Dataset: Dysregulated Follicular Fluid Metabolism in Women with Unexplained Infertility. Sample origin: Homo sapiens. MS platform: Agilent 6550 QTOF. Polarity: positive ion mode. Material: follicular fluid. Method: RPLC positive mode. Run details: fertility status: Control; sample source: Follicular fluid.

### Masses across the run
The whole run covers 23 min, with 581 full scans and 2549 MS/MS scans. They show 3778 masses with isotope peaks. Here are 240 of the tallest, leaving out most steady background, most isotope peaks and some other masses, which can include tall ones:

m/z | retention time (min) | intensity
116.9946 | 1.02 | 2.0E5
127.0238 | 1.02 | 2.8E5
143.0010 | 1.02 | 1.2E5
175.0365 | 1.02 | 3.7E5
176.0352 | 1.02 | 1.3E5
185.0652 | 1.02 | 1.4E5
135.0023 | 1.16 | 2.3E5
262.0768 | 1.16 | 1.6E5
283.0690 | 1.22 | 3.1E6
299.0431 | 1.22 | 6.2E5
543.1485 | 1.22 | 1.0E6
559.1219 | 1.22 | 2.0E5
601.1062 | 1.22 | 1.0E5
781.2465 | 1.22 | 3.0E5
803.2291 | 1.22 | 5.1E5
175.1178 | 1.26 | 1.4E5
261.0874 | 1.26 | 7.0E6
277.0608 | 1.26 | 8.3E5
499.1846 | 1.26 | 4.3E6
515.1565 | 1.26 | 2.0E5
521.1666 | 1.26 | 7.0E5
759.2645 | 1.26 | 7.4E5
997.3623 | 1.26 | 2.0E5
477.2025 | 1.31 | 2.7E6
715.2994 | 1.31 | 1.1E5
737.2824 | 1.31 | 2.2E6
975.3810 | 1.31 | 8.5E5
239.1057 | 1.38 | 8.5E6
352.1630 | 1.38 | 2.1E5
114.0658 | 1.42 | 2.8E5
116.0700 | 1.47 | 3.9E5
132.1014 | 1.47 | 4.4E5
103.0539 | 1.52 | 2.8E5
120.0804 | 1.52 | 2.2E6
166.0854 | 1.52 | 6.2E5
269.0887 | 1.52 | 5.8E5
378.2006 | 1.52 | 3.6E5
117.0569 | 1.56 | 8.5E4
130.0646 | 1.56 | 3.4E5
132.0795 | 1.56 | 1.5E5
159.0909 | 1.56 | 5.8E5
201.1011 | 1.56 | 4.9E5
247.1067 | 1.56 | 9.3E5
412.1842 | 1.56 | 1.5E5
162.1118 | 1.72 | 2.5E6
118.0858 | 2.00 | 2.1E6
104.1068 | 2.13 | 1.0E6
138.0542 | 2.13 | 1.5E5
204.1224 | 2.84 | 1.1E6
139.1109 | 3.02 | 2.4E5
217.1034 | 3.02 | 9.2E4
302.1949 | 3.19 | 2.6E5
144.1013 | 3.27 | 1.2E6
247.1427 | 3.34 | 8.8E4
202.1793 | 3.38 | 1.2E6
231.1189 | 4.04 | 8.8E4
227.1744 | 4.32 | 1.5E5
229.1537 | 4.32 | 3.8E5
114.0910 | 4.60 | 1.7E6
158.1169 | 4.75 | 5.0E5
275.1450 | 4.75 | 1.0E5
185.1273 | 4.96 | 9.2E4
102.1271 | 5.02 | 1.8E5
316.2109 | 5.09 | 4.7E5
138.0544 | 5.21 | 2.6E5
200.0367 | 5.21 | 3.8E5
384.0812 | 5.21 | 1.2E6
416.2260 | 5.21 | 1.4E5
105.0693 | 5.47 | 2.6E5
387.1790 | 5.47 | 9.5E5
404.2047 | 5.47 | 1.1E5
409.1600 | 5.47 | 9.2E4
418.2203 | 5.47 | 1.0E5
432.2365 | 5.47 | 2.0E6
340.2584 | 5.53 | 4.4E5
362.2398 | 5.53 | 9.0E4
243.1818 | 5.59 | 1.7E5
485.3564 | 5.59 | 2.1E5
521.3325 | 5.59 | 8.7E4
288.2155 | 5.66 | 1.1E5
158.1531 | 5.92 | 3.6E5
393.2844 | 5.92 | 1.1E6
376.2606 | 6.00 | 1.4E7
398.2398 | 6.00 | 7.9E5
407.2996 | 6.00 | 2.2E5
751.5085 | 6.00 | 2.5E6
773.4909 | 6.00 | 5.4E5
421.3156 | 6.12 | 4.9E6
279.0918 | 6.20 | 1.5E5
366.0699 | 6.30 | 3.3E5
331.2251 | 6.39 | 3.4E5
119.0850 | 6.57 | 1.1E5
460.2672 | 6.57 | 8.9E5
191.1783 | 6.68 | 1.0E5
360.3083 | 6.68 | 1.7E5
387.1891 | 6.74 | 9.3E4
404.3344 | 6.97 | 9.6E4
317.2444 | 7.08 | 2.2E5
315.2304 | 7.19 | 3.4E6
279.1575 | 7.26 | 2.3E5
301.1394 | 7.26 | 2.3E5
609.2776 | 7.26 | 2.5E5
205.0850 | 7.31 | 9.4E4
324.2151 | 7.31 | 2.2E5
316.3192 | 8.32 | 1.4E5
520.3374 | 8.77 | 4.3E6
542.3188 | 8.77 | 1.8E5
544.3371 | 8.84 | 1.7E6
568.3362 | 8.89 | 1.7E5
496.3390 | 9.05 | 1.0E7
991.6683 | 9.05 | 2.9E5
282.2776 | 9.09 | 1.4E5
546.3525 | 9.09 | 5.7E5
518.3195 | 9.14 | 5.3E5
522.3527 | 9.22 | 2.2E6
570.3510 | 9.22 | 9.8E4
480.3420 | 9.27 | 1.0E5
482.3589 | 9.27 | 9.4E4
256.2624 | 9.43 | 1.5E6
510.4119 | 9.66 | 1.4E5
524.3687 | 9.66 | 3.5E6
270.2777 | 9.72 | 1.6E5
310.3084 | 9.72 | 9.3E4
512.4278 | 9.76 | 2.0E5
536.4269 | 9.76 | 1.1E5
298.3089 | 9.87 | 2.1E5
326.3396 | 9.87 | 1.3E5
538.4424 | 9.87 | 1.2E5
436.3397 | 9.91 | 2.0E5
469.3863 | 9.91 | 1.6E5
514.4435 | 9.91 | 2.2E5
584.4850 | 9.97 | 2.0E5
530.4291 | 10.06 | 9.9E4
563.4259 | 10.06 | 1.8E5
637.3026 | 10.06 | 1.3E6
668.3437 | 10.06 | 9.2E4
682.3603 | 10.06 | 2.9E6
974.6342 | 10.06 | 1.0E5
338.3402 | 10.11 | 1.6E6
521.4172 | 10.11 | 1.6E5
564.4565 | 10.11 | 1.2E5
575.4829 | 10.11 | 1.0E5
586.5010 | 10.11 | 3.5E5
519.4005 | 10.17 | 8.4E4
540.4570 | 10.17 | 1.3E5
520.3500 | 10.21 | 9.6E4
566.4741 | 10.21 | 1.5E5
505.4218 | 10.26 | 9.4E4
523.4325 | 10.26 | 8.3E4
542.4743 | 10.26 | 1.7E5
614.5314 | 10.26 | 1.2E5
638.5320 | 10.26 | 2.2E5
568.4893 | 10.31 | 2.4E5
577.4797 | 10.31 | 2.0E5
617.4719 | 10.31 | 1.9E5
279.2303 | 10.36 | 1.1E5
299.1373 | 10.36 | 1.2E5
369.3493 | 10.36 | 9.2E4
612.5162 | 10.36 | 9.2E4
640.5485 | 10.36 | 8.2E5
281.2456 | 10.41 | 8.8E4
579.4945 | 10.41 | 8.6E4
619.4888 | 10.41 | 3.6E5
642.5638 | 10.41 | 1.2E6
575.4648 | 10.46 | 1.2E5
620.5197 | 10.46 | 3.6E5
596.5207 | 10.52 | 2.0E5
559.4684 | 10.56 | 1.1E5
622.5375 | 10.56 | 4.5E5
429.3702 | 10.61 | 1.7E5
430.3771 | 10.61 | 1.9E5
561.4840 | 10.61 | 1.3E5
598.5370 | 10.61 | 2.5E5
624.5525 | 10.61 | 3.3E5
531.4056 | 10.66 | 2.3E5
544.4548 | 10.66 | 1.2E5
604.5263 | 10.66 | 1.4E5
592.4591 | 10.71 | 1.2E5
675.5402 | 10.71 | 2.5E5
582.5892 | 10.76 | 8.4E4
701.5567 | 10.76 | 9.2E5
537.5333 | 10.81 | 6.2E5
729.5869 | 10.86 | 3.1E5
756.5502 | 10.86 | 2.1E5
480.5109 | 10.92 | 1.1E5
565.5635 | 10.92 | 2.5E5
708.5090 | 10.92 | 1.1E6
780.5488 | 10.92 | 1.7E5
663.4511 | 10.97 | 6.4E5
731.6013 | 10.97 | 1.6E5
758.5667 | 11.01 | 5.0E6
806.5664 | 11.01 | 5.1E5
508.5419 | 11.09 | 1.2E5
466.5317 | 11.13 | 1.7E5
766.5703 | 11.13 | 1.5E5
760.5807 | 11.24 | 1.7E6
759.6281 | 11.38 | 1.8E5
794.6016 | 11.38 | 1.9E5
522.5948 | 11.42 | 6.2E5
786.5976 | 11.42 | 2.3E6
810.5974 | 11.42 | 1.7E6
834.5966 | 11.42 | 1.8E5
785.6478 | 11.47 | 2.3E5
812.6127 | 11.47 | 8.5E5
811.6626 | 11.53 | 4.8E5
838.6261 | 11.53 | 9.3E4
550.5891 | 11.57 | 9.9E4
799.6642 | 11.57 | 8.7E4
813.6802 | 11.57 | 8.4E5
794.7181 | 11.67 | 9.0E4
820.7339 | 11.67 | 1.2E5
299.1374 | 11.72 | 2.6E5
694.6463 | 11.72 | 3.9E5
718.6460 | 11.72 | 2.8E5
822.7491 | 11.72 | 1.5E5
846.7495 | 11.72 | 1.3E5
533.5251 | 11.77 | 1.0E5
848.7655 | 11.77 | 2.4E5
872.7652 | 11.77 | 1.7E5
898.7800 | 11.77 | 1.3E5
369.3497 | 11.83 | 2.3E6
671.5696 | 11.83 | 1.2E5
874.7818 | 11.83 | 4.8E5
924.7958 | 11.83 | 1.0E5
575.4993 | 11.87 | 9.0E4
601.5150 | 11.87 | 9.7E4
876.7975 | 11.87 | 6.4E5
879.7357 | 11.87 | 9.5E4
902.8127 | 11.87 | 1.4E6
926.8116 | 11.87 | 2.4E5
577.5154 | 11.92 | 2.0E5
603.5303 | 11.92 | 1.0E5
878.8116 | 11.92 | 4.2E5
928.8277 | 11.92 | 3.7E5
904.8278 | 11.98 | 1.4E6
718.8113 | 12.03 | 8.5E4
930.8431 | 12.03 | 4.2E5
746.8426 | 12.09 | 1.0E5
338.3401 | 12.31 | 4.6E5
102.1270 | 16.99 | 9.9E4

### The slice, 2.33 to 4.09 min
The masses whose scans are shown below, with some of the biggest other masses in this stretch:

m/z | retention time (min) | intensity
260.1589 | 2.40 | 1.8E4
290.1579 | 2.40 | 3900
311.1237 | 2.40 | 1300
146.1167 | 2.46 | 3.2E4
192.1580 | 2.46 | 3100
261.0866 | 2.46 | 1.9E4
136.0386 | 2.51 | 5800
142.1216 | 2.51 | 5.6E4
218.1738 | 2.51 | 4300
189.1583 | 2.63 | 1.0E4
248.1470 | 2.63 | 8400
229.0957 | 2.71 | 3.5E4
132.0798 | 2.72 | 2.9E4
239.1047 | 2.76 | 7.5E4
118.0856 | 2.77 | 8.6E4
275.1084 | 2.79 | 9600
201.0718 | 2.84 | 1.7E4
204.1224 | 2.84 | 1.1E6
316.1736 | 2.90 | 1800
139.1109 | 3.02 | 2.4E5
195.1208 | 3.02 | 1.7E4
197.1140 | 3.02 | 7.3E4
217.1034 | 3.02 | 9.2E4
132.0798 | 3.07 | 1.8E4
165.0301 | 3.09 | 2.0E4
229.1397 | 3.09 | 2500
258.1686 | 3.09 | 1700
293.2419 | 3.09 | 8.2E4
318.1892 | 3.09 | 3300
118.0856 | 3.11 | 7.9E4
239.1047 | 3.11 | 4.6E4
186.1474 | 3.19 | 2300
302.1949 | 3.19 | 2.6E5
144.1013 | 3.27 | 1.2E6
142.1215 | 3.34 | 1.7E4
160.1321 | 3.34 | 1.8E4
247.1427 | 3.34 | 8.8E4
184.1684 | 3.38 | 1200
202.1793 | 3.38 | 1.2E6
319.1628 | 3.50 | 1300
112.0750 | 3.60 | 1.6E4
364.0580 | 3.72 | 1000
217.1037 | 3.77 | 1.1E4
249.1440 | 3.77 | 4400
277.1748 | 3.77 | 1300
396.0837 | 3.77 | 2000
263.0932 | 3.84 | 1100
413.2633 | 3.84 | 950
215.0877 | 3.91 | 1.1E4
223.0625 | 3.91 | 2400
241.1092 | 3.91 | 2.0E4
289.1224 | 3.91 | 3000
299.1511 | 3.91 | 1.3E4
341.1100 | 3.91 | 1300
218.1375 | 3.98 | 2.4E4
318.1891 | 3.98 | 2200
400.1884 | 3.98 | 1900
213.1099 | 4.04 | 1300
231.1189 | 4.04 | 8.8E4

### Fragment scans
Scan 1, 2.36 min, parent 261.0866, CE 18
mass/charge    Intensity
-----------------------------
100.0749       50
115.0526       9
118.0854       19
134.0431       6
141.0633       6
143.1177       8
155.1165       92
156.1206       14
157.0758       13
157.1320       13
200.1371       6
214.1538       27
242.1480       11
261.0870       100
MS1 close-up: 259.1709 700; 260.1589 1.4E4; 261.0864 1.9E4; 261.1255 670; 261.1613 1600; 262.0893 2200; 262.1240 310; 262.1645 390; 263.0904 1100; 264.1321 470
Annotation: Likely 4-(2-Hydroxyethyl)-1-piperazineethanesulfonic acid, O=S(=O)(O)CCN1CCN(CCO)CC1 (C8H18N2O4S, [M+Na]+). This ion alone may not settle the call.
Fragment ions: m/z 100.0749 C5H10NO+; m/z 118.0854 C5H12NO2+; m/z 134.0431 C4H8NO4+; m/z 141.0633 C4H10N2NaO2+; m/z 143.1177 C7H15N2O+ (piece *CN1CCN(CCO)CC1); m/z 155.1165 C8H15N2O+; m/z 157.0758 C5H14N2NaS+; m/z 157.1320 C8H17N2O+ (piece *CCN1CCN(CCO)CC1); m/z 261.0870 C8H18N2NaO4S+ (precursor)

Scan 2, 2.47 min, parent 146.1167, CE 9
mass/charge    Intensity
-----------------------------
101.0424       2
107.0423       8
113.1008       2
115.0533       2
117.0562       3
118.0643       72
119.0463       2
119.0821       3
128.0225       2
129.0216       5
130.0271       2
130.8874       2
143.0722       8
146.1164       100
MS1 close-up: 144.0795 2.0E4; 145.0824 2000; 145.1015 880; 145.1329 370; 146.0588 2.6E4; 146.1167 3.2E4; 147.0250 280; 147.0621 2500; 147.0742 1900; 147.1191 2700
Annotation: Tentative composition C7H16NO2+.

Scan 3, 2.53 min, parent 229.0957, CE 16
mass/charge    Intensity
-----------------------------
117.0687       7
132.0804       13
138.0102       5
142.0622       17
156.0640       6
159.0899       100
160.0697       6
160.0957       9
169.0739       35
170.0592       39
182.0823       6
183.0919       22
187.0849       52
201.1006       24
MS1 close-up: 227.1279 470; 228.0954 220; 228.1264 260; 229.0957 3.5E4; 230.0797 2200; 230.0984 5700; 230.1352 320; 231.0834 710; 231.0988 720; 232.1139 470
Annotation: [M+H-H2O]+ of C13H14N2O3; best candidate, uncertain: N-Acetyltryptophan, CC(=O)NC(Cc1c[nH]c2ccccc12)C(=O)O.
Structure candidates for C13H14N2O3 [M+H-H2O]+, most likely first: N-Acetyltryptophan, CC(=O)NC(Cc1c[nH]c2ccccc12)C(=O)O (66%); other (34%)
Fragment ions: m/z 117.0687 C9H9+; m/z 132.0804 C9H10N+ (C4H3NO2 lost); m/z 159.0899 C10H11N2+ (C3H2O2 lost); m/z 169.0739 C11H9N2+ (C2H4O2 lost); m/z 170.0592 C11H8NO+ (C2H5NO lost); m/z 187.0849 C11H11N2O+ (C2H2O lost); m/z 201.1006 C12H13N2O+ (CO lost)

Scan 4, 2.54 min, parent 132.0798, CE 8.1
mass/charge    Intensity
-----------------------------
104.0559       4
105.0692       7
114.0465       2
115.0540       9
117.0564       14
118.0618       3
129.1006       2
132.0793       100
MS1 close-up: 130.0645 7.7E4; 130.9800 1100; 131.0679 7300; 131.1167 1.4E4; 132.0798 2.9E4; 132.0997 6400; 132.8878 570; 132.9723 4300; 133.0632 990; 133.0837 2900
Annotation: Composition C9H10N+; not identified further.
Fragment ions: m/z 105.0692 C8H9+ (HCN lost); m/z 114.0465 C9H6+•; m/z 115.0540 C9H7+ (NH3 lost); m/z 117.0564 C8H7N+•; m/z 132.0793 C9H10N+ (precursor)

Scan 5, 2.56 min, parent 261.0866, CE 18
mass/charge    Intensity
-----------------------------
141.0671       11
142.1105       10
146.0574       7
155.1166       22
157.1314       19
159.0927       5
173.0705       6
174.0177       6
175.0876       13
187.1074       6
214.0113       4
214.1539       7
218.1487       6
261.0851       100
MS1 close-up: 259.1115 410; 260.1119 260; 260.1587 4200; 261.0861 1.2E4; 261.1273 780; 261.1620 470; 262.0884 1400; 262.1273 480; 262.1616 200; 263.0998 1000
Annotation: Composition C8H18N2NaO4S+; not identified further. This ion alone may not settle the call.

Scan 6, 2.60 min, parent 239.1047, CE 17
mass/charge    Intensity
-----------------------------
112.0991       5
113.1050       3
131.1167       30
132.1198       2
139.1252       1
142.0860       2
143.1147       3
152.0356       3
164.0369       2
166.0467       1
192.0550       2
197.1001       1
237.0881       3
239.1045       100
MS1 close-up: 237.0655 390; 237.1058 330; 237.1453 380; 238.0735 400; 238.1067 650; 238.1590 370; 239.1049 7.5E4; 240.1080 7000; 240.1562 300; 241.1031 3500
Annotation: [M+H]+ of C8H18N2O4S; best candidate, uncertain: 4-(2-Hydroxyethyl)-1-piperazineethanesulfonic acid, O=S(=O)(O)CCN1CCN(CCO)CC1.
Structure candidates for C8H18N2O4S [M+H]+, most likely first: 4-(2-Hydroxyethyl)-1-piperazineethanesulfonic acid, O=S(=O)(O)CCN1CCN(CCO)CC1 (60%); other (40%)
Fragment ions: m/z 131.1167 C6H15N2O+; m/z 142.0860 C7H12NO2+; m/z 152.0356 C4H10NO3S+ (C4H9NO lost); m/z 164.0369 C5H10NO3S+ (C3H9NO lost); m/z 239.1045 C8H19N2O4S+ (precursor)

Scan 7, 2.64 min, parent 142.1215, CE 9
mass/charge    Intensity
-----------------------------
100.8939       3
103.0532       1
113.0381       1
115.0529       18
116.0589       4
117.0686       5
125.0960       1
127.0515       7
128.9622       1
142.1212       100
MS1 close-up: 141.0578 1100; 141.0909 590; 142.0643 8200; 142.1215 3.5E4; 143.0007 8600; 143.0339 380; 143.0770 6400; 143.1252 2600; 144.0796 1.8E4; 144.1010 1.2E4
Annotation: Unassigned.

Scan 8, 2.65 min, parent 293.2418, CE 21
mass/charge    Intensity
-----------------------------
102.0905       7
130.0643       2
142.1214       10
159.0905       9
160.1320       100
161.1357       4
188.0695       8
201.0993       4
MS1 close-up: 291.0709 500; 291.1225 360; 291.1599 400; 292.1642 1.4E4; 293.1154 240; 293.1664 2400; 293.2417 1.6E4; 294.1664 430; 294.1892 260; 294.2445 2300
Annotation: [M+H]+ of C14H32N2O4; best candidate, uncertain: Edetol, CC(O)CN(CCN(CC(C)O)CC(C)O)CC(C)O.
Structure candidates for C14H32N2O4 [M+H]+, most likely first: Edetol, CC(O)CN(CCN(CC(C)O)CC(C)O)CC(C)O (52%); other (48%)
Fragment ions: m/z 102.0905 C5H12NO+; m/z 142.1214 C8H16NO+; m/z 160.1320 C8H18NO2+

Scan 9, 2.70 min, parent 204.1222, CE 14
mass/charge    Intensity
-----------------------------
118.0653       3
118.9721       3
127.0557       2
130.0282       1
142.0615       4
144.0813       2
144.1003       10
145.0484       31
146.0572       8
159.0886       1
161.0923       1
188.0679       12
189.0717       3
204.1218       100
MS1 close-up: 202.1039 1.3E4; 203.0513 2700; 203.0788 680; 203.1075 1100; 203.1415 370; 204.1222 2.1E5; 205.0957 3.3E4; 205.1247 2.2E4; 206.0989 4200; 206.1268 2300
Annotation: Ion C9H18NO4+, likely [M]+ of C9H18NO4; structure open. This scan alone may not settle the call.
Structure candidates for C9H18NO4 [M+H]+, most likely first: Acetylcarnitine, CC(=O)OC(CC(=O)O)C[N+](C)(C)C (10%); other (90%)
Fragment ions: m/z 144.1003 C7H14NO2+ (C2H4O2 lost); m/z 145.0484 C6H9O4+ (C3H9N lost); m/z 204.1218 C9H18NO4+ (precursor)

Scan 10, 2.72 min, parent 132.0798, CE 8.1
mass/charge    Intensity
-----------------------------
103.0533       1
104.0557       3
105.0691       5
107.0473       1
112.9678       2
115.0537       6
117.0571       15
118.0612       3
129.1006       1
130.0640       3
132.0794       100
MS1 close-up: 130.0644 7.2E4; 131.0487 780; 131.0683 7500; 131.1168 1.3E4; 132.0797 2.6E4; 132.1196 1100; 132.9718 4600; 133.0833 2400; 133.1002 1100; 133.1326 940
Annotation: Composition C9H10N+; not identified further.
Fragment ions: m/z 103.0533 C8H7+ (CH3N lost); m/z 105.0691 C8H9+ (HCN lost); m/z 115.0537 C9H7+ (NH3 lost); m/z 117.0571 C8H7N+•; m/z 132.0794 C9H10N+ (precursor)

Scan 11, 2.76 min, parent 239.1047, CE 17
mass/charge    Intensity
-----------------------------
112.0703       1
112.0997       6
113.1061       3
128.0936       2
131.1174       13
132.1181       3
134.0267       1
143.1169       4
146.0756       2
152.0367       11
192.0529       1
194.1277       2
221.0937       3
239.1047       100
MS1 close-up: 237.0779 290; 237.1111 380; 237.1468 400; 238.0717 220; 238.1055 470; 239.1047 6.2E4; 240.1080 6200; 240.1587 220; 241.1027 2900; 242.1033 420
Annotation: Tentatively 4-(2-Hydroxyethyl)-1-piperazineethanesulfonic acid, O=S(=O)(O)CCN1CCN(CCO)CC1 or a related isomer (C8H18N2O4S, [M+H]+). Likely class: Diazinanes.
Structure candidates for C8H18N2O4S [M+H]+, most likely first: 4-(2-Hydroxyethyl)-1-piperazineethanesulfonic acid, O=S(=O)(O)CCN1CCN(CCO)CC1 (39%); other (61%)
Fragment ions: m/z 113.1061 C6H13N2+; m/z 131.1174 C6H15N2O+; m/z 134.0267 C4H8NO2S+; m/z 143.1169 C7H15N2O+ (CH4O3S lost); m/z 152.0367 C4H10NO3S+ (C4H9NO lost); m/z 221.0937 C8H17N2O3S+ (H2O lost); m/z 239.1047 C8H19N2O4S+ (precursor)

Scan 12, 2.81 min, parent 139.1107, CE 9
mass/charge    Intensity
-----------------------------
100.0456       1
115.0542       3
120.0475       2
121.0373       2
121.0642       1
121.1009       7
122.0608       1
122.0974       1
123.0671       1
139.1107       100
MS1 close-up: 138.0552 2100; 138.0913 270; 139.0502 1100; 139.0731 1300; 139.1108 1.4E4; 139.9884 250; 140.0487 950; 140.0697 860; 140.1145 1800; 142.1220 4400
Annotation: Ion C9H15O+, likely [M+H]+ of C9H14O; structure open.

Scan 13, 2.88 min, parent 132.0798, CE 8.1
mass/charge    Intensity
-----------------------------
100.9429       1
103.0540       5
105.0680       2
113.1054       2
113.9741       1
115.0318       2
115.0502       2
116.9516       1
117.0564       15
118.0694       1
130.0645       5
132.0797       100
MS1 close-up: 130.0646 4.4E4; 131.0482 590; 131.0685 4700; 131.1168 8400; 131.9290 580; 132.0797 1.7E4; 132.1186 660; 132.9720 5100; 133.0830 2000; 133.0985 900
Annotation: Composition C9H10N+; not identified further. This scan alone may not settle the call.
Fragment ions: m/z 103.0540 C8H7+ (CH3N lost); m/z 105.0680 C8H9+ (HCN lost); m/z 117.0564 C8H7N+•; m/z 132.0797 C9H10N+ (precursor)

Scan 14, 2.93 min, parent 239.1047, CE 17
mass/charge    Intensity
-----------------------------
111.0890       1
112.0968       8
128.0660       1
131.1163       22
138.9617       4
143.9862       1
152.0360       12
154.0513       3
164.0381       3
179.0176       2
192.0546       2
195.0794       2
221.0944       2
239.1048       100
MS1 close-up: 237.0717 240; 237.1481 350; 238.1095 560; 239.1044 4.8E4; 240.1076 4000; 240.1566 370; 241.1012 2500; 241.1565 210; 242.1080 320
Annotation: Likely 4-(2-Hydroxyethyl)-1-piperazineethanesulfonic acid, O=S(=O)(O)CCN1CCN(CCO)CC1 (C8H18N2O4S, [M+H]+). Likely class: Diazinanes. This scan alone may not settle the call.
Structure candidates for C8H18N2O4S [M+H]+, most likely first: 4-(2-Hydroxyethyl)-1-piperazineethanesulfonic acid, O=S(=O)(O)CCN1CCN(CCO)CC1 (75%); other (25%)
Fragment ions: m/z 131.1163 C6H15N2O+ (piece *N1CCN(CCO)CC1); m/z 152.0360 C4H10NO3S+ (C4H9NO lost); m/z 154.0513 C4H12NO3S+ (C4H7NO lost); m/z 221.0944 C8H17N2O3S+ (H2O lost); m/z 239.1048 C8H19N2O4S+ (precursor)

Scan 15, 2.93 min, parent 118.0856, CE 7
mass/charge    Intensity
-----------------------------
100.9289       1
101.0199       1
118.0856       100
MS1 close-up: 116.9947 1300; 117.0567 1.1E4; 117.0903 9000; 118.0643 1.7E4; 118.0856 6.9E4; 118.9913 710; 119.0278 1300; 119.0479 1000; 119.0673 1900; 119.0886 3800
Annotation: Composition C5H12NO2+; not identified further. This scan alone may not settle the call.

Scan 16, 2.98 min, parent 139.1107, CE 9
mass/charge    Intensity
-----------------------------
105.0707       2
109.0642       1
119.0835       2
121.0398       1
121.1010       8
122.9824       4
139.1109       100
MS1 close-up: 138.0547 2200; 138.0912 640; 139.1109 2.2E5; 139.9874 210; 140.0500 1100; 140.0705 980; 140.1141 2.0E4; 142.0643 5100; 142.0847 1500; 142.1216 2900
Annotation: Composition C9H15O+; not identified further. This scan alone may not settle the call.
Structure candidates for C9H14O [M+H]+, most likely first: Isophorone, CC1=CC(=O)CC(C)(C)C1 (14%); other (86%)
Fragment ions: m/z 109.0642 C7H9O+ (C2H6 lost); m/z 121.1010 C9H13+ (H2O lost); m/z 139.1109 C9H15O+ (precursor)

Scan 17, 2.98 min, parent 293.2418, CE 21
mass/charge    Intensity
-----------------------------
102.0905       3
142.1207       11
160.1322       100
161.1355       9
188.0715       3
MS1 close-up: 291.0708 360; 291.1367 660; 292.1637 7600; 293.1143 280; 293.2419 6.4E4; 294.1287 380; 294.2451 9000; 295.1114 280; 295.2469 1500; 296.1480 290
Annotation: [M+H]+ of C14H32N2O4; best candidate, uncertain: Edetol, CC(O)CN(CCN(CC(C)O)CC(C)O)CC(C)O. The call may need more than this one scan.
Structure candidates for C14H32N2O4 [M+H]+, most likely first: Edetol, CC(O)CN(CCN(CC(C)O)CC(C)O)CC(C)O (58%); other (42%)
Fragment ions: m/z 142.1207 C8H16NO+; m/z 160.1322 C8H18NO2+

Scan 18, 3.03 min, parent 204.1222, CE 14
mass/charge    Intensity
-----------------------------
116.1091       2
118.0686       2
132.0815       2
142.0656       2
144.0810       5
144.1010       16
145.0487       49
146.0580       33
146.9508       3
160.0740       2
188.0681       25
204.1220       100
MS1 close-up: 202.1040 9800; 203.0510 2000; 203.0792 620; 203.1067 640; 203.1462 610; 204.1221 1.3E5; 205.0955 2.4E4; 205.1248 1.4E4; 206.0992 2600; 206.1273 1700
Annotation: Composition C9H18NO4+; not identified further. This scan alone may not settle the call.
Fragment ions: m/z 144.1010 C7H14NO2+ (C2H4O2 lost); m/z 145.0487 C6H9O4+ (C3H9N lost); m/z 204.1220 C9H18NO4+ (precursor)

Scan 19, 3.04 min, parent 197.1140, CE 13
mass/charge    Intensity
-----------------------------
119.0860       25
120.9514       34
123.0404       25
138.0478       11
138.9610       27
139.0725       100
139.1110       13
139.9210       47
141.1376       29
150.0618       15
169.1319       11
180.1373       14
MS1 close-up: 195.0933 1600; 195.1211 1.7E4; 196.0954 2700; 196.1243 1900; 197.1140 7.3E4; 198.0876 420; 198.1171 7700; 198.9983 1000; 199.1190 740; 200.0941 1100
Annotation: Unassigned.

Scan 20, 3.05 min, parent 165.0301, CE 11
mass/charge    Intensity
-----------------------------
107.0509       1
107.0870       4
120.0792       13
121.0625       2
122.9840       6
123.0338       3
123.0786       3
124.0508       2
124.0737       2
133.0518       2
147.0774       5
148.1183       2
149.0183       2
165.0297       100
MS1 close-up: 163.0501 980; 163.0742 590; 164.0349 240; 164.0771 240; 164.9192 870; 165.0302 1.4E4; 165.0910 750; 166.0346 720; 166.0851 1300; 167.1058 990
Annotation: Precursor loses C3H6 to 122.9840.

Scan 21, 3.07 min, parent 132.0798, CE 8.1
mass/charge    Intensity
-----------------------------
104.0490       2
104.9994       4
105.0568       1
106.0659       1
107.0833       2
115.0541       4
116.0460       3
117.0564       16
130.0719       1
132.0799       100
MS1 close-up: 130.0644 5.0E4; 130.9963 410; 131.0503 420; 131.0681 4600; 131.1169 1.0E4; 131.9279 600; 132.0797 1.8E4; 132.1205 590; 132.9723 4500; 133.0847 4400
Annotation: Composition C9H10N+; not identified further.
Fragment ions: m/z 104.0490 C7H6N+ (C2H4 lost); m/z 115.0541 C9H7+ (NH3 lost); m/z 117.0564 C8H7N+•; m/z 132.0799 C9H10N+ (precursor)

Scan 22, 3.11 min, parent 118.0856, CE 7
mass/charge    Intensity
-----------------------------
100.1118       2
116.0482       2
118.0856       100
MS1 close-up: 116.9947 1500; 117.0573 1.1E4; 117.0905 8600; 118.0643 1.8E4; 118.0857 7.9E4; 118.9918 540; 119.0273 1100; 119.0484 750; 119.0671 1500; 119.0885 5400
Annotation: Tentative composition C5H12NO2+. This scan alone may not settle the call.

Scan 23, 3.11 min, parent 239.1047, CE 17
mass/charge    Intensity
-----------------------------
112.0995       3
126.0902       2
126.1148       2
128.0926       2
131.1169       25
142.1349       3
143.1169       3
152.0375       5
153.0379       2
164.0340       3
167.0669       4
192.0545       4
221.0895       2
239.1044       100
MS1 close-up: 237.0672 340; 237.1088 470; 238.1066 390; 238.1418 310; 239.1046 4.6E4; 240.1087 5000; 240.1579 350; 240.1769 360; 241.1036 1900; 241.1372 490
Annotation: Likely 4-(2-Hydroxyethyl)-1-piperazineethanesulfonic acid, O=S(=O)(O)CCN1CCN(CCO)CC1 (C8H18N2O4S, [M+H]+). This scan alone may not settle the call.
Structure candidates for C8H18N2O4S [M+H]+, most likely first: 4-(2-Hydroxyethyl)-1-piperazineethanesulfonic acid, O=S(=O)(O)CCN1CCN(CCO)CC1 (79%); other (21%)
Fragment ions: m/z 126.0902 C7H12NO+; m/z 131.1169 C6H15N2O+ (piece *N1CCN(CCO)CC1); m/z 143.1169 C7H15N2O+ (piece *CN1CCN(CCO)CC1); m/z 239.1044 C8H19N2O4S+ (precursor)

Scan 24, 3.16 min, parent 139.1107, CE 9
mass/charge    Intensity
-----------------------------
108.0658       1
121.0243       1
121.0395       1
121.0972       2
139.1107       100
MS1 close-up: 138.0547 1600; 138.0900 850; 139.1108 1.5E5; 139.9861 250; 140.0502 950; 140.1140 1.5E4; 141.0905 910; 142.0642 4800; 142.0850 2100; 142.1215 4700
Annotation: Tentative composition C9H15O+.

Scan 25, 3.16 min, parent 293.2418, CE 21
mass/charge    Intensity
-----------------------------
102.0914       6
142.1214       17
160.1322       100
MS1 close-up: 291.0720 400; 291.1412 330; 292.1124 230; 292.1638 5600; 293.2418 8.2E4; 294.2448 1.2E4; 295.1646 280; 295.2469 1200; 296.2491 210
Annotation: [M+H]+ of C14H32N2O4; best candidate, uncertain: Edetol, CC(O)CN(CCN(CC(C)O)CC(C)O)CC(C)O.
Structure candidates for C14H32N2O4 [M+H]+, most likely first: Edetol, CC(O)CN(CCN(CC(C)O)CC(C)O)CC(C)O (53%); other (47%)
Fragment ions: m/z 102.0914 C5H12NO+; m/z 142.1214 C8H16NO+; m/z 160.1322 C8H18NO2+

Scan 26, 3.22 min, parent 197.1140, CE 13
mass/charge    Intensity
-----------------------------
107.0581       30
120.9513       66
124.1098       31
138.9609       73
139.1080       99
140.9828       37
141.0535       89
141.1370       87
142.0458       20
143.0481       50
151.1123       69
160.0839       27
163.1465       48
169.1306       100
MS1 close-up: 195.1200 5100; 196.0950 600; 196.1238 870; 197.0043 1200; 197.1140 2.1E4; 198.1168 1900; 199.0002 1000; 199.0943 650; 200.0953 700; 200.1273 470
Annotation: Unknown.

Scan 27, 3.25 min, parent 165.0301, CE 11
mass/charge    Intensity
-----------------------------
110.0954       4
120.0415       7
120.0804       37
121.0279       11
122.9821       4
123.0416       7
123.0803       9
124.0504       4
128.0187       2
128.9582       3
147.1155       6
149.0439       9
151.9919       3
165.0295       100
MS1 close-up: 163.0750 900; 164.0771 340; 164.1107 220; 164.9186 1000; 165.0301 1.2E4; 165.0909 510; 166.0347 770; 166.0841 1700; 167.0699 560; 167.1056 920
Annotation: No annotation.

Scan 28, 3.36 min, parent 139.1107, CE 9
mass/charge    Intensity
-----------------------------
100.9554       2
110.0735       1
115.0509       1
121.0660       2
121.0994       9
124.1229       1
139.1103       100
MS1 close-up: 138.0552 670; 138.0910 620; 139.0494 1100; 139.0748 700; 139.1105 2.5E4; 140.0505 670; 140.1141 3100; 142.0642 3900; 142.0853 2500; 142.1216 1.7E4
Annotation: Ion C9H15O+, likely [M+H]+ of C9H14O; structure open.
Structure candidates for C9H14O [M+H]+, most likely first: CC(=O)C1CC=C(C)CC1 (10%); other (90%)
Fragment ions: m/z 121.0994 C9H13+ (H2O lost); m/z 139.1103 C9H15O+ (precursor)

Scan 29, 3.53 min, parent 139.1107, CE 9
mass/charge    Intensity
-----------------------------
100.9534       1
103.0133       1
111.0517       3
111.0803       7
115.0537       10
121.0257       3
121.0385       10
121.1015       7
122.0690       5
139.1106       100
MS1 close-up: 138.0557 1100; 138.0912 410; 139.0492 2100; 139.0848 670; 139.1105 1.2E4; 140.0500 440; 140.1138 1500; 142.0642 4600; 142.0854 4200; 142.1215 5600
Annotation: Tentative composition C9H15O+.

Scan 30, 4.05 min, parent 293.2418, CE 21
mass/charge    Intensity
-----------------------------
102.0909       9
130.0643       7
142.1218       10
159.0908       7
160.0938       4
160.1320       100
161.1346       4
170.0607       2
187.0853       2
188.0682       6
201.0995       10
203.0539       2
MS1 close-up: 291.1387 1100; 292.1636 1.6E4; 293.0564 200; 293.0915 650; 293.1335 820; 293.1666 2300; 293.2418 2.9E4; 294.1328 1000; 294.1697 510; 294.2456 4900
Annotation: [M+H]+ of C14H32N2O4; best candidate, uncertain: Edetol, CC(O)CN(CCN(CC(C)O)CC(C)O)CC(C)O. Likely class: Organonitrogen compounds.
Structure candidates for C14H32N2O4 [M+H]+, most likely first: Edetol, CC(O)CN(CCN(CC(C)O)CC(C)O)CC(C)O (51%); other (49%)
Fragment ions: m/z 102.0909 C5H12NO+; m/z 142.1218 C8H16NO+; m/z 160.1320 C8H18NO2+

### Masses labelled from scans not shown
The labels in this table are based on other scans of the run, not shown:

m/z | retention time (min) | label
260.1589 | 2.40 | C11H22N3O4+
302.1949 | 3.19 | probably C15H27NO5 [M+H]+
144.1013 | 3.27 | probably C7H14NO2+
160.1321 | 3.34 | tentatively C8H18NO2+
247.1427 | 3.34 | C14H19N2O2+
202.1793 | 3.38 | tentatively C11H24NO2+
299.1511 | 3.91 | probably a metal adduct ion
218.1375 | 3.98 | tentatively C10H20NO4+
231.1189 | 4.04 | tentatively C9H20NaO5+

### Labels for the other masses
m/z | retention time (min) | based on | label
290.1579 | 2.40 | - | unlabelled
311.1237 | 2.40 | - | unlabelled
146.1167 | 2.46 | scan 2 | tentatively C7H16NO2+
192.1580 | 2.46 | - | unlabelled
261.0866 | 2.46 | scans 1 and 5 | likely 4-(2-Hydroxyethyl)-1-piperazineethanesulfonic acid, C8H18N2O4S [M+Na]+, usually a lab contaminant
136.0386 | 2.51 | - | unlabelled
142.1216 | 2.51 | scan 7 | unlabelled
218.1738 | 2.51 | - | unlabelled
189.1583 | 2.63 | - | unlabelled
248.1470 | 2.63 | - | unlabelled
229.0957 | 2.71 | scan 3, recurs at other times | tentatively N-Acetyltryptophan, C13H14N2O3 [M+H-H2O]+ (perhaps background, or a peak's tail)
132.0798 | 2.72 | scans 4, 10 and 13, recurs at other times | C9H10N+ (perhaps background, or a peak's tail)
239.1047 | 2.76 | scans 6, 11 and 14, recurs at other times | likely 4-(2-Hydroxyethyl)-1-piperazineethanesulfonic acid, C8H18N2O4S [M+H]+, usually a lab contaminant (perhaps background, or a peak's tail)
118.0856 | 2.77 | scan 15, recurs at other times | probably C5H12NO2+ (perhaps background, or a peak's tail)
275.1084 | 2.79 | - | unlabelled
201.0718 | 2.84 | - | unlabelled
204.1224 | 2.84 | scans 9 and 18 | probably C9H18NO4 [M]+
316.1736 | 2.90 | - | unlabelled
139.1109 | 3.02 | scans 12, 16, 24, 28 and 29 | probably C9H14O [M+H]+
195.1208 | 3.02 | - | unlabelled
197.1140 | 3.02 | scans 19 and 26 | unlabelled
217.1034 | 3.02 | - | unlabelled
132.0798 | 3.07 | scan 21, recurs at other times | C9H10N+ (perhaps background, or a peak's tail)
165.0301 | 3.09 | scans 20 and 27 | unlabelled
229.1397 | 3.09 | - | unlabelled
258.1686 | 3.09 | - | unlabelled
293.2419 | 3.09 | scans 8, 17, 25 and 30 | tentatively Edetol, C14H32N2O4 [M+H]+, usually a lab contaminant
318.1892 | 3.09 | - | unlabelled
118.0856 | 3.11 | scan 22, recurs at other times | tentatively C5H12NO2+ (perhaps background, or a peak's tail)
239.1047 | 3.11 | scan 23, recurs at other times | likely 4-(2-Hydroxyethyl)-1-piperazineethanesulfonic acid, C8H18N2O4S [M+H]+, usually a lab contaminant (perhaps background, or a peak's tail)
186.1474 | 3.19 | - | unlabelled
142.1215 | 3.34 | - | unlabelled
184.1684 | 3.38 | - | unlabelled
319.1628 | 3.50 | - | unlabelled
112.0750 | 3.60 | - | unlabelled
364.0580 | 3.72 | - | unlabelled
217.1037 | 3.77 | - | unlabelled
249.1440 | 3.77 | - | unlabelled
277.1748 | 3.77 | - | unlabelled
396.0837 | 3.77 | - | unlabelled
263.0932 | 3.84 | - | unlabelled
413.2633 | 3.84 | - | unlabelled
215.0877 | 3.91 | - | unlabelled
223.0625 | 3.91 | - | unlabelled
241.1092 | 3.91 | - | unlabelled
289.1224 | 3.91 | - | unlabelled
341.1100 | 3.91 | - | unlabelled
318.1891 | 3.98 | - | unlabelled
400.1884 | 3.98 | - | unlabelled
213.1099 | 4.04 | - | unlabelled